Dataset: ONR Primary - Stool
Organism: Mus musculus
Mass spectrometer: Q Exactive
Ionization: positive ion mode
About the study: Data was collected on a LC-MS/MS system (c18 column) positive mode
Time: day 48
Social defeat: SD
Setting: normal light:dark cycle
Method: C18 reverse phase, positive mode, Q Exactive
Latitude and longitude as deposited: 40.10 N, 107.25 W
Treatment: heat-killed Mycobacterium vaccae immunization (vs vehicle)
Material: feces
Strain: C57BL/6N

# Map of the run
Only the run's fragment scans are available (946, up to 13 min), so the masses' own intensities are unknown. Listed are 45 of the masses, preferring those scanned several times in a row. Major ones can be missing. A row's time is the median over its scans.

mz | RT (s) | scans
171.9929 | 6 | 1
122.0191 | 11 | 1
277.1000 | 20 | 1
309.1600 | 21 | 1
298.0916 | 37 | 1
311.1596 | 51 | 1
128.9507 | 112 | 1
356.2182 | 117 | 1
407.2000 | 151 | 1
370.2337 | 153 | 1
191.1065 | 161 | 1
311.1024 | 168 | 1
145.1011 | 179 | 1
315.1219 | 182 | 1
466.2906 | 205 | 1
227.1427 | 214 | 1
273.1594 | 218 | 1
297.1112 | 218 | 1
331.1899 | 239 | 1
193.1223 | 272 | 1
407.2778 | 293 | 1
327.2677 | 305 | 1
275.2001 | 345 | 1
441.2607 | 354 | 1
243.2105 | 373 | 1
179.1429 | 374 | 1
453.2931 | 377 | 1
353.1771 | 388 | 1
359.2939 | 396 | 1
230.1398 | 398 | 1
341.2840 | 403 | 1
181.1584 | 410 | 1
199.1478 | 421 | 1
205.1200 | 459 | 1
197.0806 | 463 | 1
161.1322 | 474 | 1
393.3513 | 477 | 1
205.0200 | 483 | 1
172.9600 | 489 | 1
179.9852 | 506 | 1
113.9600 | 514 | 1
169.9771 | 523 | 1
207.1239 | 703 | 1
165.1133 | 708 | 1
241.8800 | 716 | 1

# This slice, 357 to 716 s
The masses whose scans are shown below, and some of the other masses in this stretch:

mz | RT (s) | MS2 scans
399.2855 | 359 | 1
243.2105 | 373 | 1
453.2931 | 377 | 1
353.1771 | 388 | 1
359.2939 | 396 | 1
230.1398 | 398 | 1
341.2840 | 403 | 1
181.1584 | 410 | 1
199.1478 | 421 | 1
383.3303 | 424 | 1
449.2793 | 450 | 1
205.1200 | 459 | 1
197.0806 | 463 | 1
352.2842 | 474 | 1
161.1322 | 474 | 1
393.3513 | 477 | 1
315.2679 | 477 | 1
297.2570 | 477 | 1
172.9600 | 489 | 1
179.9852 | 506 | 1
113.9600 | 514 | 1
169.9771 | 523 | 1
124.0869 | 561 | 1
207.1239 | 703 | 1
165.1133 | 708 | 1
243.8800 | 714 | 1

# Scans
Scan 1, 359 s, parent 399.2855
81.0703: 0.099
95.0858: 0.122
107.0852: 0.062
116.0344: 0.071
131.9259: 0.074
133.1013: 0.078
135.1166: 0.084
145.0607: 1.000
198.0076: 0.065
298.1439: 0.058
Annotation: Ion formula C21H39N2O5+; adduct and structure open.
Annotated peaks: 145.0607: C5H9N2O3+; 135.1166: C10H15+; 133.1013: C10H13+; 116.0344: C4H6NO3+; 107.0852: C8H11+; 95.0858: C7H11+; 81.0703: C6H9+

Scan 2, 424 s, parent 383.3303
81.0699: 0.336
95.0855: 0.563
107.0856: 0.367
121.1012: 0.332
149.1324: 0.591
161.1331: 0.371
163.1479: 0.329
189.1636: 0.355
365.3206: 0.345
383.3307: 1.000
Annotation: Likely formula C27H42O ([M+H]+, ion C27H43O+).
Annotated peaks: 383.3307: C27H43O+ (precursor); 365.3206: C27H41+ loss of H2O; 189.1636: C14H21+ loss of C13H22O; 163.1479: C12H19+; 161.1331: C12H17+; 149.1324: C11H17+; 121.1012: C9H13+; 107.0856: C8H11+; 95.0855: C7H11+; 81.0699: C6H9+

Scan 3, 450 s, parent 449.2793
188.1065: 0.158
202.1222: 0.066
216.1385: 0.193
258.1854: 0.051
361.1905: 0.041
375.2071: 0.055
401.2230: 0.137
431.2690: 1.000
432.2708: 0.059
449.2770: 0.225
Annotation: Ion formula C28H37N2O3+; adduct and structure open.
Annotated peaks: 449.2770: C28H37N2O3+ (precursor); 431.2690: C28H35N2O2+ loss of H2O; 401.2230: C26H29N2O2+; 375.2071: C24H27N2O2+ loss of C4H10O; 361.1905: C23H25N2O2+ loss of C5H12O; 258.1854: C17H24NO+ loss of C11H13NO2; 216.1385: C14H18NO+; 202.1222: C13H16NO+; 188.1065: C12H14NO+

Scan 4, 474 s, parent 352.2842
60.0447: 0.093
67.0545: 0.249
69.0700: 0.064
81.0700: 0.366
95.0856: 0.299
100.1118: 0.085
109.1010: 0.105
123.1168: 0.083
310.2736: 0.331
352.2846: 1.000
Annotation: Ion formula C21H38NO3+; adduct and structure open.
Annotated peaks: 352.2846: C21H38NO3+ (precursor); 310.2736: C19H36NO2+ loss of C2H2O; 123.1168: C9H15+; 109.1010: C8H13+; 100.1118: C6H14N+; 95.0856: C7H11+; 81.0700: C6H9+; 69.0700: C5H9+; 67.0545: C5H7+; 60.0447: C2H6NO+

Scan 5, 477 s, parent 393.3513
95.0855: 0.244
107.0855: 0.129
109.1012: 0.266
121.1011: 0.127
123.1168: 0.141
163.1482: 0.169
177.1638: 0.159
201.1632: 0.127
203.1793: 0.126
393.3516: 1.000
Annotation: Ion formula C29H45+; adduct and structure open.
Annotated peaks: 393.3516: C29H45+ (precursor); 203.1793: C15H23+ loss of C14H22; 201.1632: C15H21+ loss of C14H24; 177.1638: C13H21+; 163.1482: C12H19+; 123.1168: C9H15+; 121.1011: C9H13+; 109.1012: C8H13+; 107.0855: C8H11+; 95.0855: C7H11+

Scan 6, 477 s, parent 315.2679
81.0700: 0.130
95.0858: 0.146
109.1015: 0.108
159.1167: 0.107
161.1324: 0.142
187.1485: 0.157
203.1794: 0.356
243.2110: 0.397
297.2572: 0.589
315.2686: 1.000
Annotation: Ion formula C22H35O+; adduct and structure open.
Annotated peaks: 315.2686: C22H35O+ (precursor); 297.2572: C22H33+ loss of H2O; 243.2110: C18H27+ loss of C4H8O; 203.1794: C15H23+ loss of C7H12O; 187.1485: C14H19+ loss of C8H16O; 161.1324: C12H17+ loss of C10H18O; 159.1167: C12H15+ loss of C10H20O; 109.1015: C8H13+; 95.0858: C7H11+; 81.0700: C6H9+

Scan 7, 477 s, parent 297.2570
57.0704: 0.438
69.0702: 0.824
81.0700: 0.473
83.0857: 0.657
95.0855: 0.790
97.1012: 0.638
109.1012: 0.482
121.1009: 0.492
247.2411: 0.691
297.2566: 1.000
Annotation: Ion formula C22H33+; adduct and structure open. Another ion of the same compound would help confirm this.
Annotated peaks: 297.2566: C22H33+ (precursor); 247.2411: C18H31+ loss of C4H2; 121.1009: C9H13+ loss of C13H20; 109.1012: C8H13+ loss of C14H20; 97.1012: C7H13+; 95.0855: C7H11+; 83.0857: C6H11+; 81.0700: C6H9+; 69.0702: C5H9+; 57.0704: C4H9+

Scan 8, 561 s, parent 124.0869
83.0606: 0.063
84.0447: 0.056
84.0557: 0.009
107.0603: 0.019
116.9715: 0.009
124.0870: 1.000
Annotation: Ion formula C6H10N3+; adduct and structure open.
Annotated peaks: 124.0870: C6H10N3+ (precursor); 107.0603: C6H7N2+ loss of NH3; 84.0557: C3H6N3+ loss of C3H4; 83.0606: C4H7N2+ loss of C2H3N

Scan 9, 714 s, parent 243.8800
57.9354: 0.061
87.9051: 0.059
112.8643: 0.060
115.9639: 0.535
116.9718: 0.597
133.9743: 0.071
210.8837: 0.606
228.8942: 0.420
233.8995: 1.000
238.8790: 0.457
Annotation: Reads as inorganic or metal-containing ion.

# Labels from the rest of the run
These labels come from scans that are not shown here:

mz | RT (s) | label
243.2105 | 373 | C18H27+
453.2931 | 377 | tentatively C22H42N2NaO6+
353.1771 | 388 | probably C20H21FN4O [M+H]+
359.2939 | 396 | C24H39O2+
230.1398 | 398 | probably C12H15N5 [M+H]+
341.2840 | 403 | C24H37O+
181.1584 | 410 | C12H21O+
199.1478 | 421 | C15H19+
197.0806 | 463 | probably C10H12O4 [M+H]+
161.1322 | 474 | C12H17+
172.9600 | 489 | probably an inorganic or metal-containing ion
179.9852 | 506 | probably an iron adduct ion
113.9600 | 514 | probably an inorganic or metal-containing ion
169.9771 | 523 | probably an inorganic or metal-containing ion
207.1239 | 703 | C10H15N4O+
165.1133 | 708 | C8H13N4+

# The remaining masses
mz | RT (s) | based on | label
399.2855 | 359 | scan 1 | C21H39N2O5+
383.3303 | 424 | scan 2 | probably C27H42O [M+H]+
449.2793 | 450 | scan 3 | C28H37N2O3+
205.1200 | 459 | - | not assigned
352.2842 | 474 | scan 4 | C21H38NO3+
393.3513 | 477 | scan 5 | C29H45+
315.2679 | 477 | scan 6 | C22H35O+
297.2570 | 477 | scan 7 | probably C22H33+
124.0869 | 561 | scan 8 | C6H10N3+
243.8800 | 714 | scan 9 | probably an inorganic or metal-containing ion